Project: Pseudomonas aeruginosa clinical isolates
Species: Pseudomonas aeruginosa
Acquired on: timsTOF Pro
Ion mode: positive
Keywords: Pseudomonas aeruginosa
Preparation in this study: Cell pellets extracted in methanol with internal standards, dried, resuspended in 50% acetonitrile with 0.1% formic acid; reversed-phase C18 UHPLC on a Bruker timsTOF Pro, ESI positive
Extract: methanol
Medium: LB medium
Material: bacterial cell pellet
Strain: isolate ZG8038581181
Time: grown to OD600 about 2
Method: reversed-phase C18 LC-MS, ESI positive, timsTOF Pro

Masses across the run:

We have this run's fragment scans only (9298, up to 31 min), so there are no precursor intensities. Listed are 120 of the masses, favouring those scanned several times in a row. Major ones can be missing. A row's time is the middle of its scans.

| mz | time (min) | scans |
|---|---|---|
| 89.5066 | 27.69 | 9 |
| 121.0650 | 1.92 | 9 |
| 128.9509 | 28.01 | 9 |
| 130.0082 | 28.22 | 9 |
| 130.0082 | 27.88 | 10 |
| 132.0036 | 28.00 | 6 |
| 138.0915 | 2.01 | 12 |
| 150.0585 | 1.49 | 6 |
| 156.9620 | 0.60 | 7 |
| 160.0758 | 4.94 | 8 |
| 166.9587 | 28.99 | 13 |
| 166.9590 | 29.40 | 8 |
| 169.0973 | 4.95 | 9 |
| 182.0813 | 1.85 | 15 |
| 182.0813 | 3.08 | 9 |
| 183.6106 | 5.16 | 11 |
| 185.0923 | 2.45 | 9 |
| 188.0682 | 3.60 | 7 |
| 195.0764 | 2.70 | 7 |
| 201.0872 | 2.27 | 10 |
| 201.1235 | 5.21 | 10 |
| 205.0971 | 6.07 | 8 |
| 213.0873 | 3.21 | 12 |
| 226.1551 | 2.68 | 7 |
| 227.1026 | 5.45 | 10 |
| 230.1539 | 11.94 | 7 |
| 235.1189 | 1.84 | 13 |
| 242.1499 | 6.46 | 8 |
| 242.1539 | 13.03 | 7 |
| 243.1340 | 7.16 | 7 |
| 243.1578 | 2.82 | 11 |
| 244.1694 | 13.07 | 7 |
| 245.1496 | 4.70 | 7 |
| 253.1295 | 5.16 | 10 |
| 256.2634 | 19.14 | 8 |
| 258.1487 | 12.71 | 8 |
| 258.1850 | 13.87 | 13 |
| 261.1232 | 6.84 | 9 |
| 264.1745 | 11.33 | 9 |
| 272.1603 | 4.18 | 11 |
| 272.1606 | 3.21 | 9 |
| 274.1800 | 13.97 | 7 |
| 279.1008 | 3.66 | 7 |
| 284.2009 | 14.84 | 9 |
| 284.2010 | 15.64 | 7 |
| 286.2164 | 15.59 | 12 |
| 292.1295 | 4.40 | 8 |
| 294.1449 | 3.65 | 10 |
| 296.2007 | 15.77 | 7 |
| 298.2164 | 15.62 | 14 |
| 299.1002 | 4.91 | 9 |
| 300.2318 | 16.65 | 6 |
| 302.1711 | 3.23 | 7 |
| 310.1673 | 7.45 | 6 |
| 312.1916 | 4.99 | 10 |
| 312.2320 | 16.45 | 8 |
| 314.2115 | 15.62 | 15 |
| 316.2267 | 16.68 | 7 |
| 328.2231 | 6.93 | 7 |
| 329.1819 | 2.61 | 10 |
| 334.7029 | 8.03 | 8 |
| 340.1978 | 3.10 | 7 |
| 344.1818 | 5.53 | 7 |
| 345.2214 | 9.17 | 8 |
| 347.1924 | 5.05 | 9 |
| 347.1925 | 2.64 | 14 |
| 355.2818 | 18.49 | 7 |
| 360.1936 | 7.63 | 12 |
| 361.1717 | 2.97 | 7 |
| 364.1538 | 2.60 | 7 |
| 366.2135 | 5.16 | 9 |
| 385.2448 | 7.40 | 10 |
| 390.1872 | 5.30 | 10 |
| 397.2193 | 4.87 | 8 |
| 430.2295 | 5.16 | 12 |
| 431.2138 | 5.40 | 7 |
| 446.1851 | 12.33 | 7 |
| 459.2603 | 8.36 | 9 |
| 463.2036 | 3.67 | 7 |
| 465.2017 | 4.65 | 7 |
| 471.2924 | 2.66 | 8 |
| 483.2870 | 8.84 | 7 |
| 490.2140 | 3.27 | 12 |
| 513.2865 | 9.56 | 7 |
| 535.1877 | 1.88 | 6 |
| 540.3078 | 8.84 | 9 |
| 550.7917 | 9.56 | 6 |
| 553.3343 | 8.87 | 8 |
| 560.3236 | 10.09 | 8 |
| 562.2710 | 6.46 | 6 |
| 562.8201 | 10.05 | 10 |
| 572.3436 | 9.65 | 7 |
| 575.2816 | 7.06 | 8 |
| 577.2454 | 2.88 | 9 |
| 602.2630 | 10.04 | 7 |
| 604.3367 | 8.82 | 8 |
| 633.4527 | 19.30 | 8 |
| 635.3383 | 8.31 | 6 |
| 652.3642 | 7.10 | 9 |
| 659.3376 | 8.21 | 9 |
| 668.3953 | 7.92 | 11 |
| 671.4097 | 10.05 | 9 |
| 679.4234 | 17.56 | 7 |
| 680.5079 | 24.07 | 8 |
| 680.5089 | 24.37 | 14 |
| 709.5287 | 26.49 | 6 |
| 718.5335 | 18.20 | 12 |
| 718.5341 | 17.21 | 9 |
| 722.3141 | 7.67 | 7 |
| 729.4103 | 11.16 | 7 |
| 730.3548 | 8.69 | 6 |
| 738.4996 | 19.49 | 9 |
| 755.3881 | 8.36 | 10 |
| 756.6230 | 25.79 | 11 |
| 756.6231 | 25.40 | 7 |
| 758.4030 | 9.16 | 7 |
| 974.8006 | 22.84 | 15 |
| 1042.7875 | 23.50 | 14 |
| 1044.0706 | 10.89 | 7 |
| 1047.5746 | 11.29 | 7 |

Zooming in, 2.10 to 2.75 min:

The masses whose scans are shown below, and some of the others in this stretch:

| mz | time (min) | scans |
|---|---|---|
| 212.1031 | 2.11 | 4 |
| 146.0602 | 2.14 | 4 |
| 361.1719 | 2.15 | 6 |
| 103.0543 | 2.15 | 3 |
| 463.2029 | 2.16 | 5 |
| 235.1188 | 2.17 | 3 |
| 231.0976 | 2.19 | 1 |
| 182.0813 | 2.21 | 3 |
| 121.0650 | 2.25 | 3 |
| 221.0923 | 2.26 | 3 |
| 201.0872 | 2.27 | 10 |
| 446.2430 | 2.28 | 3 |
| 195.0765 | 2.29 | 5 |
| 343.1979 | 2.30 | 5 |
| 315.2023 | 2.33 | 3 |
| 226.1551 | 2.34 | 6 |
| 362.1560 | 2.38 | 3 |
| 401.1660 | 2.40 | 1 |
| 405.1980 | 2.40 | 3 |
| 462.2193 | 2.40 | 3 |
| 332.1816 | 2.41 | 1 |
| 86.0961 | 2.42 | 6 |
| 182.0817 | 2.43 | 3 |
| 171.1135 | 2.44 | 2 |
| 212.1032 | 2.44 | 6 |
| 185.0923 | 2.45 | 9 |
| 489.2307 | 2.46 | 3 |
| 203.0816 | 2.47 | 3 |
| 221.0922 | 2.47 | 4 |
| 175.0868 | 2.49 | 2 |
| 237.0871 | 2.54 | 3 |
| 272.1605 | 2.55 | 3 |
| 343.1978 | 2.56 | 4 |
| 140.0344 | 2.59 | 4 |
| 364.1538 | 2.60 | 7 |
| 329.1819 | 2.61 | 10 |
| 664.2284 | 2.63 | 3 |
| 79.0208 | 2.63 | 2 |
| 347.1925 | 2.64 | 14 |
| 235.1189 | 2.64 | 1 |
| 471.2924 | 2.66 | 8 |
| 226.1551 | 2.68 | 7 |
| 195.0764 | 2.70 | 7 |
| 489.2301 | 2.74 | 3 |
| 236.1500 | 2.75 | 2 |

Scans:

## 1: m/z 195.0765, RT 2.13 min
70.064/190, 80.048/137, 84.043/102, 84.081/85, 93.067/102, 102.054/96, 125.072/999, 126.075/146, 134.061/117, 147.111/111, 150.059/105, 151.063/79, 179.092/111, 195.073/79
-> Ion formula C9H11N2O3+; adduct and structure open. A better scan would help confirm this.

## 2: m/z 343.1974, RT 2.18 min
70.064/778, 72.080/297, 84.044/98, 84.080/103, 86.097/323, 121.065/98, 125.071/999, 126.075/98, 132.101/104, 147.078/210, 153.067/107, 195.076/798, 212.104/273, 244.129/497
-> [M+H]+ of C15H26N4O5; a weak lead is Val-Pro-Gln, CC(C)C(N)C(=O)N1CCCC1C(=O)NC(CCC(N)=O)C(=O)O or something close to it. Confidence 0.51.
Fragment ions:
  m/z 244.129 C10H18N3O4+ loss of C5H9NO
  m/z 212.104 C9H14N3O3+
  m/z 195.076 C9H11N2O3+
  m/z 153.067 C7H9N2O2+
  m/z 125.071 C6H9N2O+
  m/z 121.065 C8H9O+
  m/z 86.097 C5H12N+
  m/z 84.080 C5H10N+
  m/z 84.044 C4H6NO+
  m/z 70.064 C4H8N+

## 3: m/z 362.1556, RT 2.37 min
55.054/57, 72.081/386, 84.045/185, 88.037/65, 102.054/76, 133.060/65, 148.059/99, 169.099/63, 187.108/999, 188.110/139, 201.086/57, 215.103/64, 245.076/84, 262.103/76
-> [M+H]+ of C14H23N3O8; a weak lead is Asp-Val-Glu, CC(C)C(NC(=O)C(N)CC(=O)O)C(=O)NC(CCC(=O)O)C(=O)O or something close to it. Confidence 0.52. Likely class: Polypeptides.
Chance of each structure for C14H23N3O8 [M+H]+:
  Asp-Val-Glu, CC(C)C(NC(=O)C(N)CC(=O)O)C(=O)NC(CCC(=O)O)C(=O)O: 42%
  Val-Asp-Glu, CC(C)C(N)C(=O)NC(CC(=O)O)C(=O)NC(CCC(=O)O)C(=O)O: 7%
  other: 51%
Fragment ions:
  m/z 262.103 C9H16N3O6+
  m/z 245.076 C9H13N2O6+
  m/z 215.103 C9H15N2O4+
  m/z 201.086 C8H13N2O4+
  m/z 187.108 C8H15N2O3+
  m/z 133.060 C4H9N2O3+
  m/z 102.054 C4H8NO2+
  m/z 84.045 C4H6NO+
  m/z 72.081 C4H10N+
  m/z 55.054 C4H7+

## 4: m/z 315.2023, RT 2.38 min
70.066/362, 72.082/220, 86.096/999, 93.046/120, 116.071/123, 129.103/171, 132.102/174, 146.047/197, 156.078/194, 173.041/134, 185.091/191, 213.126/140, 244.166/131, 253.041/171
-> [M+H]+ of C14H26N4O4; probably alanylprolyllysine, CC(N)C(=O)N1CCCC1C(=O)NC(CCCCN)C(=O)O or a near isomer. Confidence 0.74. Likely class: Polypeptides. A better scan would help confirm this.
Chance of each structure for C14H26N4O4 [M+H]+:
  alanylprolyllysine, CC(N)C(=O)N1CCCC1C(=O)NC(CCCCN)C(=O)O: 47%
  other: 53%
Fragment ions:
  m/z 244.166 C11H22N3O3+ loss of C3H5NO
  m/z 213.126 C13H15N3+•
  m/z 146.047 C8H6N2O+•
  m/z 132.102 C6H14NO2+
  m/z 129.103 C6H13N2O+
  m/z 116.071 C5H10NO2+
  m/z 86.096 C5H12N+
  m/z 72.082 C4H10N+
  m/z 70.066 C4H8N+

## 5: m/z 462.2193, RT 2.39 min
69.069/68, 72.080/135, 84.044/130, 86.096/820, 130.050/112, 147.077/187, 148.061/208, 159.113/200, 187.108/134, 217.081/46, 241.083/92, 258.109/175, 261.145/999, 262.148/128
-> Likely formula C18H31N5O9 ([M+H]+, ion C18H32N5O9+). A better scan would help confirm this. Confidence 0.92.
Chance of each structure for C18H31N5O9 [M+H]+:
  CC(C)C(NC(=O)C(N)CO)C(=O)NC(CCC(=O)O)C(=O)NC(CCC(N)=O)C(=O)O (in silico): 11%
  other: 89%
Fragment ions:
  m/z 261.145 C11H21N2O5+
  m/z 258.109 C10H16N3O5+
  m/z 241.083 C10H13N2O5+
  m/z 187.108 C8H15N2O3+
  m/z 159.113 C7H15N2O2+
  m/z 148.061 C5H10NO4+
  m/z 147.077 C5H11N2O3+
  m/z 130.050 C5H8NO3+
  m/z 86.096 C5H12N+
  m/z 84.044 C4H6NO+
  m/z 69.069 C5H9+

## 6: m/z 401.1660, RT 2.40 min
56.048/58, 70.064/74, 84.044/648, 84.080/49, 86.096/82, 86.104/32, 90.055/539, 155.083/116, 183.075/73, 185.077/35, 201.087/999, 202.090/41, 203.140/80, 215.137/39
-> Tentative composition C16H25N4O8+. Confidence 0.76.
Fragment ions:
  m/z 203.140 C9H19N2O3+
  m/z 201.087 C8H13N2O4+
  m/z 90.055 C3H8NO2+
  m/z 86.096 C5H12N+
  m/z 84.080 C5H10N+
  m/z 84.044 C4H6NO+
  m/z 70.064 C4H8N+

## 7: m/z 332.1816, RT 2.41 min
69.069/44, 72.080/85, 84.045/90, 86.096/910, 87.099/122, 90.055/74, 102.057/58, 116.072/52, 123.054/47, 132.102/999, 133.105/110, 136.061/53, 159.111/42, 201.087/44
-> Likely formula C14H25N3O6 ([M+H]+, ion C14H26N3O6+). Confidence 0.92.
Chance of each structure for C14H25N3O6 [M+H]+:
  Glu-Ala-Ile, CCC(C)C(NC(=O)C(C)NC(=O)C(N)CCC(=O)O)C(=O)O: 6%
  Ala-Glu-Ile, CCC(C)C(NC(=O)C(CCC(=O)O)NC(=O)C(C)N)C(=O)O: 5%
  other: 89%
Fragment ions:
  m/z 201.087 C8H13N2O4+
  m/z 136.061 C4H10NO4+
  m/z 132.102 C6H14NO2+
  m/z 90.055 C3H8NO2+
  m/z 86.096 C5H12N+
  m/z 84.045 C4H6NO+
  m/z 72.080 C4H10N+
  m/z 69.069 C5H9+

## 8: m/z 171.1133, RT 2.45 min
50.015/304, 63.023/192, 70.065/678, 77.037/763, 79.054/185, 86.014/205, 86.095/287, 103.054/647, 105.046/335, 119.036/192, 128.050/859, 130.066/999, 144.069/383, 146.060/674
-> Tentative composition C8H15N2O2+. A better scan would help confirm this. Some main peaks are unassigned, so the spectrum may be mixed.

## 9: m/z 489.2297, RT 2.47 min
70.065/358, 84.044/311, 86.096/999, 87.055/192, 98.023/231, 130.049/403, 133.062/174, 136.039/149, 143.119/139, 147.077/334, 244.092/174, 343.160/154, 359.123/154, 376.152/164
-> Tentative composition C19H33N6O9+. A better scan would help confirm this. Confidence 0.69.
Fragment ions:
  m/z 376.152 C18H22N3O6+
  m/z 343.160 C14H23N4O6+
  m/z 244.092 C7H12N6O4+•
  m/z 147.077 C5H11N2O3+
  m/z 136.039 C7H6NO2+
  m/z 133.062 C4H9N2O3+
  m/z 98.023 C4H4NO2+
  m/z 87.055 C3H7N2O+
  m/z 86.096 C5H12N+
  m/z 84.044 C4H6NO+
  m/z 70.065 C4H8N+

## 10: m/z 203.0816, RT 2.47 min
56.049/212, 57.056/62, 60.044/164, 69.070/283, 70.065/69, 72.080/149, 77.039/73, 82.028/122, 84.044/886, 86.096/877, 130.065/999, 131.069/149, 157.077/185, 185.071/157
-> Likely formula C11H10N2O2 ([M+H]+, ion C11H11N2O2+). Confidence 0.75.
Chance of each structure for C11H10N2O2 [M+H]+:
  Vasicinone, O=c1c2ccccc2nc2n1CCC2O: 15%
  other: 85%
Fragment ions:
  m/z 185.071 C11H9N2O+ loss of H2O
  m/z 157.077 C10H9N2+ loss of CH2O2
  m/z 130.065 C9H8N+ loss of C2H3NO2
  m/z 84.044 C4H6NO+
  m/z 82.028 C4H4NO+
  m/z 77.039 C6H5+
  m/z 60.044 C2H6NO+
  m/z 56.049 C3H6N+

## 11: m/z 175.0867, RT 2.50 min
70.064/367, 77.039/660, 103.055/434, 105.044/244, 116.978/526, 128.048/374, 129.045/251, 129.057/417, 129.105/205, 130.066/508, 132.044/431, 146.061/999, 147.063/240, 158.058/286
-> Likely formula C10H10N2O ([M+H]+, ion C10H11N2O+). A better scan would help confirm this. Confidence 0.76.
Fragment ions:
  m/z 146.061 C9H8NO+ loss of CH3N
  m/z 132.044 C8H6NO+ loss of C2H5N
  m/z 130.066 C9H8N+ loss of CH3NO
  m/z 129.057 C9H7N+•
  m/z 129.045 C8H5N2+ loss of C2H6O
  m/z 105.044 C6H5N2+ loss of C4H6O
  m/z 103.055 C8H7+ loss of C2H4N2O
  m/z 77.039 C6H5+ loss of C4H6N2O
  m/z 70.064 C4H8N+

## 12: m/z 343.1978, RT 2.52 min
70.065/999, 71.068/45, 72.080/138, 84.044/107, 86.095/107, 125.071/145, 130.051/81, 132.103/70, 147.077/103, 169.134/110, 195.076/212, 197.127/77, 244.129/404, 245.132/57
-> Likely formula C15H26N4O5 ([M+H]+, ion C15H27N4O5+). Confidence 0.96.
Fragment ions:
  m/z 244.129 C10H18N3O4+ loss of C5H9NO
  m/z 195.076 C9H11N2O3+
  m/z 169.134 C9H17N2O+
  m/z 147.077 C5H11N2O3+
  m/z 130.051 C5H8NO3+
  m/z 125.071 C6H9N2O+
  m/z 84.044 C4H6NO+
  m/z 72.080 C4H10N+
  m/z 70.065 C4H8N+

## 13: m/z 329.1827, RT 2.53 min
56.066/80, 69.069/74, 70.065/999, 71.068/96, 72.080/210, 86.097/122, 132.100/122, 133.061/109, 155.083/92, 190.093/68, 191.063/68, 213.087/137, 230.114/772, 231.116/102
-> Likely formula C14H24N4O5 ([M+H]+, ion C14H25N4O5+). Confidence 0.92.
Chance of each structure for C14H24N4O5 [M+H]+:
  Val-Pro-Asn, CC(C)C(N)C(=O)N1CCCC1C(=O)NC(CC(N)=O)C(=O)O: 59%
  other: 41%
Fragment ions:
  m/z 230.114 C9H16N3O4+ loss of C5H9NO
  m/z 213.087 C9H13N2O4+
  m/z 133.061 C4H9N2O3+
  m/z 86.097 C5H12N+
  m/z 72.080 C4H10N+
  m/z 70.065 C4H8N+

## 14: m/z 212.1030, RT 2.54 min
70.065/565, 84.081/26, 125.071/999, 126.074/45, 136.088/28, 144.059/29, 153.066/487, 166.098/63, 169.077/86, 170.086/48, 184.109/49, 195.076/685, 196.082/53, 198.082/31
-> Likely formula C9H13N3O3 ([M+H]+, ion C9H14N3O3+). Confidence 0.95. Likely class: Carboxylic acids and derivatives.
Chance of each structure for C9H13N3O3 [M+H]+:
  NC(=O)CC1NC(=O)C2CCCN2C1=O (in silico): 12%
  other: 88%
Fragment ions:
  m/z 195.076 C9H11N2O3+ loss of NH3
  m/z 184.109 C8H14N3O2+ loss of CO
  m/z 166.098 C8H12N3O+ loss of CH2O2
  m/z 153.066 C7H9N2O2+ loss of C2H5NO
  m/z 125.071 C6H9N2O+ loss of C3H5NO2
  m/z 70.065 C4H8N+

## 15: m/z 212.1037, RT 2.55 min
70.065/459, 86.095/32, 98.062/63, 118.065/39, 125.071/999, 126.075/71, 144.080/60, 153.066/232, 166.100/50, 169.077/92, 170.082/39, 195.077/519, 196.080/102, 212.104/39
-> Likely formula C9H13N3O3 ([M+H]+, ion C9H14N3O3+). Confidence 0.93. Likely class: Carboxylic acids and derivatives.
Chance of each structure for C9H13N3O3 [M+H]+:
  NC(=O)CC1NC(=O)C2CCCN2C1=O (in silico): 12%
  other: 88%
Fragment ions:
  m/z 212.104 C9H14N3O3+ (precursor)
  m/z 195.077 C9H11N2O3+ loss of NH3
  m/z 153.066 C7H9N2O2+ loss of C2H5NO
  m/z 125.071 C6H9N2O+ loss of C3H5NO2
  m/z 70.065 C4H8N+

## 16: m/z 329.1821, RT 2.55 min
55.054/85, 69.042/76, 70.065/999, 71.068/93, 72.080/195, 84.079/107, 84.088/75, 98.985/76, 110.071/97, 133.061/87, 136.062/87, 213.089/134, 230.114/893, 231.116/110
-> Likely formula C14H24N4O5 ([M+H]+, ion C14H25N4O5+). Confidence 0.92.
Chance of each structure for C14H24N4O5 [M+H]+:
  Val-Pro-Asn, CC(C)C(N)C(=O)N1CCCC1C(=O)NC(CC(N)=O)C(=O)O: 59%
  other: 41%
Fragment ions:
  m/z 230.114 C9H16N3O4+ loss of C5H9NO
  m/z 133.061 C4H9N2O3+
  m/z 110.071 C5H8N3+
  m/z 72.080 C4H10N+
  m/z 70.065 C4H8N+
  m/z 55.054 C4H7+

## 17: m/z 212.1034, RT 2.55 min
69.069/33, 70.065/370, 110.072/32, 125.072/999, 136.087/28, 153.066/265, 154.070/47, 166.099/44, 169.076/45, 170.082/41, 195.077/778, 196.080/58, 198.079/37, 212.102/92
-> Likely formula C9H13N3O3 ([M+H]+, ion C9H14N3O3+). Confidence 0.95. Likely class: Carboxylic acids and derivatives.
Chance of each structure for C9H13N3O3 [M+H]+:
  NC(=O)CC1NC(=O)C2CCCN2C1=O (in silico): 12%
  other: 88%
Fragment ions:
  m/z 212.102 C9H14N3O3+ (precursor)
  m/z 195.077 C9H11N2O3+ loss of NH3
  m/z 170.082 C8H12NO3+ loss of CH2N2
  m/z 153.066 C7H9N2O2+ loss of C2H5NO
  m/z 125.072 C6H9N2O+ loss of C3H5NO2
  m/z 70.065 C4H8N+

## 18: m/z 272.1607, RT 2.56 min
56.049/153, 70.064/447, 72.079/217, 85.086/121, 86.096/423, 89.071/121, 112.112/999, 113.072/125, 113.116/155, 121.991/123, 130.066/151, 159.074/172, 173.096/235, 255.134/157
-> Likely formula C12H21N3O4 ([M+H]+, ion C12H22N3O4+). Confidence 0.79.
Chance of each structure for C12H21N3O4 [M+H]+:
  Val-Pro-Gly, CC(C)C(N)C(=O)N1CCCC1C(=O)NCC(=O)O: 15%
  other: 85%
Fragment ions:
  m/z 255.134 C12H19N2O4+ loss of NH3
  m/z 112.112 C7H14N+
  m/z 89.071 C3H9N2O+
  m/z 86.096 C5H12N+
  m/z 70.064 C4H8N+
  m/z 56.049 C3H6N+

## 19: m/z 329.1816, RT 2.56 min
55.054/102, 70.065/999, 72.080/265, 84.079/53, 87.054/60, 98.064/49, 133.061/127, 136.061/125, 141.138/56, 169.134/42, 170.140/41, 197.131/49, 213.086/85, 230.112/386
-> Ion formula C14H25N4O5+; adduct and structure open. This ion alone may not settle the call. Confidence 0.96.
Fragment ions:
  m/z 169.134 C9H17N2O+
  m/z 141.138 C8H17N2+
  m/z 136.061 C4H10NO4+
  m/z 133.061 C4H9N2O3+
  m/z 87.054 C3H7N2O+
  m/z 72.080 C4H10N+
  m/z 70.065 C4H8N+
  m/z 55.054 C4H7+

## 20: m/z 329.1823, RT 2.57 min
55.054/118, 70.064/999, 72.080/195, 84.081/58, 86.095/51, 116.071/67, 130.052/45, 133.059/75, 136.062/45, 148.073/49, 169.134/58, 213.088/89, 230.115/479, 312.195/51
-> Likely formula C14H24N4O5 ([M+H]+, ion C14H25N4O5+). Confidence 0.95.
Chance of each structure for C14H24N4O5 [M+H]+:
  Val-Pro-Asn, CC(C)C(N)C(=O)N1CCCC1C(=O)NC(CC(N)=O)C(=O)O: 59%
  other: 41%
Fragment ions:
  m/z 230.115 C9H16N3O4+ loss of C5H9NO
  m/z 213.088 C9H13N2O4+
  m/z 169.134 C9H17N2O+
  m/z 116.071 C5H10NO2+
  m/z 84.081 C5H10N+
  m/z 72.080 C4H10N+
  m/z 70.064 C4H8N+
  m/z 55.054 C4H7+

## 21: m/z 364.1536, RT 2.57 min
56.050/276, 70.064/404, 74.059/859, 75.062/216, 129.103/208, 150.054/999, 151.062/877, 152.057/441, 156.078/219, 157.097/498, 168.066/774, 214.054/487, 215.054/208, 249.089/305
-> Likely formula C14H25N3O6S ([M+H]+, ion C14H26N3O6S+). Confidence 0.79.
Chance of each structure for C14H25N3O6S [M+H]+:
  CC(O)C(N)C(=O)NC(CCS(C)=O)C(=O)N1CCCC1C(=O)O (in silico): 18%
  other: 82%
Fragment ions:
  m/z 214.054 C9H12NO3S+
  m/z 168.066 C8H10NO3+
  m/z 157.097 C7H13N2O2+
  m/z 151.062 C8H9NO2+•
  m/z 150.054 C8H8NO2+
  m/z 129.103 C6H13N2O+
  m/z 74.059 C3H8NO+
  m/z 56.050 C3H6N+

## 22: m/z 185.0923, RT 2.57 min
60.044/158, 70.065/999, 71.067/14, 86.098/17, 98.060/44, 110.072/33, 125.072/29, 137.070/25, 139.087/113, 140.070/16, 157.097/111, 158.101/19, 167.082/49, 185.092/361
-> Ion formula C8H13N2O3+; adduct and structure open. Confidence 1.00. Likely class: Carboxylic acids and derivatives.
Chance of each structure for C8H12N2O3 [M+H]+:
  O=C1NC(CO)C(=O)N2CCCC12: 47%
  other: 53%
Fragment ions:
  m/z 185.092 C8H13N2O3+ (precursor)
  m/z 167.082 C8H11N2O2+ loss of H2O
  m/z 157.097 C7H13N2O2+ loss of CO
  m/z 139.087 C7H11N2O+ loss of CH2O2
  m/z 98.060 C5H8NO+ loss of C3H5NO2
  m/z 70.065 C4H8N+
  m/z 60.044 C2H6NO+

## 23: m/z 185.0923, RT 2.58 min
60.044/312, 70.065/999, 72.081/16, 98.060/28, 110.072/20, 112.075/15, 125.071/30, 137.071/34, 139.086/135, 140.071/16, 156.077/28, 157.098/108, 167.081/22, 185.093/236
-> Ion formula C8H13N2O3+; adduct and structure open. Confidence 1.00. Likely class: Carboxylic acids and derivatives.
Chance of each structure for C8H12N2O3 [M+H]+:
  O=C1NC(CO)C(=O)N2CCCC12: 47%
  other: 53%
Fragment ions:
  m/z 185.093 C8H13N2O3+ (precursor)
  m/z 157.098 C7H13N2O2+ loss of CO
  m/z 139.086 C7H11N2O+ loss of CH2O2
  m/z 70.065 C4H8N+
  m/z 60.044 C2H6NO+

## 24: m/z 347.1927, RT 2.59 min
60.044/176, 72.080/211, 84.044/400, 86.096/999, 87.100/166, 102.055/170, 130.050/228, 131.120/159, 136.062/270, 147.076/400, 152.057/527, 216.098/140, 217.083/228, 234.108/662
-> Likely formula C14H26N4O6 ([M+H]+, ion C14H27N4O6+). Confidence 0.98. Likely class: Polypeptides.
Fragment ions:
  m/z 234.108 C8H16N3O5+
  m/z 217.083 C8H13N2O5+
  m/z 216.098 C8H14N3O4+
  m/z 152.057 C7H8N2O2+•
  m/z 147.076 C5H11N2O3+
  m/z 130.050 C5H8NO3+
  m/z 102.055 C4H8NO2+
  m/z 86.096 C5H12N+
  m/z 84.044 C4H6NO+
  m/z 72.080 C4H10N+
  m/z 60.044 C2H6NO+

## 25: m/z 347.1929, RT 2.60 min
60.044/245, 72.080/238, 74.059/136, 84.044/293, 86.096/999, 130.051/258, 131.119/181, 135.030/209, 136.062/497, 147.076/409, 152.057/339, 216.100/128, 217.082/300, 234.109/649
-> Likely formula C14H26N4O6 ([M+H]+, ion C14H27N4O6+). Confidence 0.97. Likely class: Polypeptides.
Fragment ions:
  m/z 234.109 C8H16N3O5+
  m/z 217.082 C8H13N2O5+
  m/z 147.076 C5H11N2O3+
  m/z 135.030 C5H3N4O+
  m/z 130.051 C5H8NO3+
  m/z 86.096 C5H12N+
  m/z 84.044 C4H6NO+
  m/z 74.059 C3H8NO+
  m/z 72.080 C4H10N+
  m/z 60.044 C2H6NO+

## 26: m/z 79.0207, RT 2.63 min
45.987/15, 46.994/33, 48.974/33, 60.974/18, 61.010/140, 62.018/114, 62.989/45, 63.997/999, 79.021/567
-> Likely Dimethyl sulfoxide, C[S+](C)[O-] (C2H6OS, [M+H]+). Confidence 0.78.
Chance of each structure for C2H6OS [M+H]+:
  Dimethyl sulfoxide, C[S+](C)[O-]: 78%
  other: 22%
Fragment ions:
  m/z 79.021 C2H7OS+ (precursor)
  m/z 62.989 CH3OS+ loss of CH4
  m/z 61.010 C2H5S+ loss of H2O

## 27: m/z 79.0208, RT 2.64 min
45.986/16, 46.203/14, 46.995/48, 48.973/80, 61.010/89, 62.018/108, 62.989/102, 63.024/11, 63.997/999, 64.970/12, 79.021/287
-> Likely Dimethyl sulfoxide, C[S+](C)[O-] (C2H6OS, [M+H]+). Confidence 0.78.
Chance of each structure for C2H6OS [M+H]+:
  Dimethyl sulfoxide, C[S+](C)[O-]: 78%
  other: 22%
Fragment ions:
  m/z 79.021 C2H7OS+ (precursor)
  m/z 62.989 CH3OS+ loss of CH4
  m/z 61.010 C2H5S+ loss of H2O
  m/z 48.973 HOS+ loss of C2H6
  m/z 46.995 CH3S+ loss of CH4O

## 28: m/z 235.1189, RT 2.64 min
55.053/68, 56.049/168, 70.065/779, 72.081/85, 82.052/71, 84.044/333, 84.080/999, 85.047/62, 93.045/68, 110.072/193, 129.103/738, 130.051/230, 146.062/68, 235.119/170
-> [M+H]+ of C11H14N4O2; a weak lead is Cyclo(his-pro), O=C1C(Cc2cnc[nH]2)N=C(O)C2CCCN12 or something close to it. Confidence 0.68.
Chance of each structure for C11H14N4O2 [M+H]+:
  Cyclo(his-pro), O=C1C(Cc2cnc[nH]2)N=C(O)C2CCCN12: 32%
  other: 68%
Fragment ions:
  m/z 235.119 C11H15N4O2+ (precursor)
  m/z 110.072 C5H8N3+
  m/z 93.045 C5H5N2+
  m/z 84.080 C5H10N+
  m/z 84.044 C4H6NO+
  m/z 72.081 C4H10N+
  m/z 70.065 C4H8N+
  m/z 56.049 C3H6N+

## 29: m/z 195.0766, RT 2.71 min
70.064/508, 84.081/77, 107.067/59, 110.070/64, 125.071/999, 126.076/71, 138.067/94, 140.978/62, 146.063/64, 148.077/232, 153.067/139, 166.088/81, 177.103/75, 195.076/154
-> Likely formula C9H10N2O3 ([M+H]+, ion C9H11N2O3+). A better scan would help confirm this. Confidence 0.75.
Fragment ions:
  m/z 195.076 C9H11N2O3+ (precursor)
  m/z 153.067 C7H9N2O2+ loss of C2H2O
  m/z 125.071 C6H9N2O+ loss of C3H2O2

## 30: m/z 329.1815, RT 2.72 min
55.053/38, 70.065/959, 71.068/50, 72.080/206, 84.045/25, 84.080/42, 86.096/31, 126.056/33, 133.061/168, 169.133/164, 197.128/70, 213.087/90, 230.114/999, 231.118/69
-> [M+H]+ of C14H24N4O5; a weak lead is Val-Pro-Asn, CC(C)C(N)C(=O)N1CCCC1C(=O)NC(CC(N)=O)C(=O)O or something close to it. Confidence 0.52.
Fragment ions:
  m/z 230.114 C9H16N3O4+ loss of C5H9NO
  m/z 213.087 C9H13N2O4+
  m/z 197.128 C10H17N2O2+
  m/z 169.133 C9H17N2O+
  m/z 133.061 C4H9N2O3+
  m/z 84.080 C5H10N+
  m/z 72.080 C4H10N+
  m/z 70.065 C4H8N+

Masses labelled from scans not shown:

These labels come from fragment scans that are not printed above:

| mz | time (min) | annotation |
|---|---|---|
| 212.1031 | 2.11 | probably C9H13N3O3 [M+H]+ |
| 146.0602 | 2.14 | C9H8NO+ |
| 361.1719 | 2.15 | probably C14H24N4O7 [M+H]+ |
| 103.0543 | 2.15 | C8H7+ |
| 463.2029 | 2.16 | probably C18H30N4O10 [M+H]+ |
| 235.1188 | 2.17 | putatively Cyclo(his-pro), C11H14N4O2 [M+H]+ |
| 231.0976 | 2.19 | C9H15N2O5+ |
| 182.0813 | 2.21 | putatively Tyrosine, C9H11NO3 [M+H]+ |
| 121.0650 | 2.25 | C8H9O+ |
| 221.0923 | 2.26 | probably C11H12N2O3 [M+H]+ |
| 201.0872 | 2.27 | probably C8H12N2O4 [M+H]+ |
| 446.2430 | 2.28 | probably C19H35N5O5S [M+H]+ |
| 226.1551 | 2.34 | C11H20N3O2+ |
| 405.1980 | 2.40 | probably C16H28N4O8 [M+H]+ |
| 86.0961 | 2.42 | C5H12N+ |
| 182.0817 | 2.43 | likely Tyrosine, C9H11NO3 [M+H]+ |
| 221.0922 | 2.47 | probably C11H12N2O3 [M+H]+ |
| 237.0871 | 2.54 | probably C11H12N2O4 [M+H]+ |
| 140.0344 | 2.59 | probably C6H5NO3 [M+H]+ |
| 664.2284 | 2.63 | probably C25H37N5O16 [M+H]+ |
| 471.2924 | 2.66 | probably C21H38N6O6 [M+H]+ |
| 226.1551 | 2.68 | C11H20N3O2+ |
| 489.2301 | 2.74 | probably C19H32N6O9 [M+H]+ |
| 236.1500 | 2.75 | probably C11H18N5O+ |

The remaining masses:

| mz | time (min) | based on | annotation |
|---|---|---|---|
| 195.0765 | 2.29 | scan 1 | probably C9H11N2O3+ |
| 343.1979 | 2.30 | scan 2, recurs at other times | tentatively Val-Pro-Gln or an isomer, C15H26N4O5 [M+H]+ (perhaps background, or a peak's tail) |
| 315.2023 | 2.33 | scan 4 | likely alanylprolyllysine or an isomer, C14H26N4O4 [M+H]+ |
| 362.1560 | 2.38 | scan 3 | tentatively Asp-Val-Glu or an isomer, C14H23N3O8 [M+H]+ |
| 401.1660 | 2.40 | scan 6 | tentatively C16H25N4O8+ |
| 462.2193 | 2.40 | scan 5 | probably C18H31N5O9 [M+H]+ |
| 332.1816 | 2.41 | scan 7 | probably C14H25N3O6 [M+H]+ |
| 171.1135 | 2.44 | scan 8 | tentatively C8H15N2O2+ (the spectrum may be mixed) |
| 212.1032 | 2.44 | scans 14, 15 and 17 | probably C9H13N3O3 [M+H]+ |
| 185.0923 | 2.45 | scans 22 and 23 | C8H13N2O3+ |
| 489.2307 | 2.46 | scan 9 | tentatively C19H33N6O9+ |
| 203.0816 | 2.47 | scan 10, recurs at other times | probably C11H10N2O2 [M+H]+ (perhaps background, or a peak's tail) |
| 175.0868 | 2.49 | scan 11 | probably C10H10N2O [M+H]+ |
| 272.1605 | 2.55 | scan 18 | probably C12H21N3O4 [M+H]+ |
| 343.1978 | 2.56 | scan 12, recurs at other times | probably C15H26N4O5 [M+H]+ (perhaps background, or a peak's tail) |
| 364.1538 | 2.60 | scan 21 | probably C14H25N3O6S [M+H]+ |
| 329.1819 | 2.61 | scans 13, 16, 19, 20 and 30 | tentatively Val-Pro-Asn or an isomer, C14H24N4O5 [M+H]+ |
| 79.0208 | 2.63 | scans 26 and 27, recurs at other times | likely Dimethyl sulfoxide, C2H6OS [M+H]+, usually a lab contaminant (perhaps background, or a peak's tail) |
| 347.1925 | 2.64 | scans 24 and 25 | probably C14H26N4O6 [M+H]+ |
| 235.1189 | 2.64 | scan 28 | tentatively Cyclo(his-pro) or an isomer, C11H14N4O2 [M+H]+ |
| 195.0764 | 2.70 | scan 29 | probably C9H10N2O3 [M+H]+ |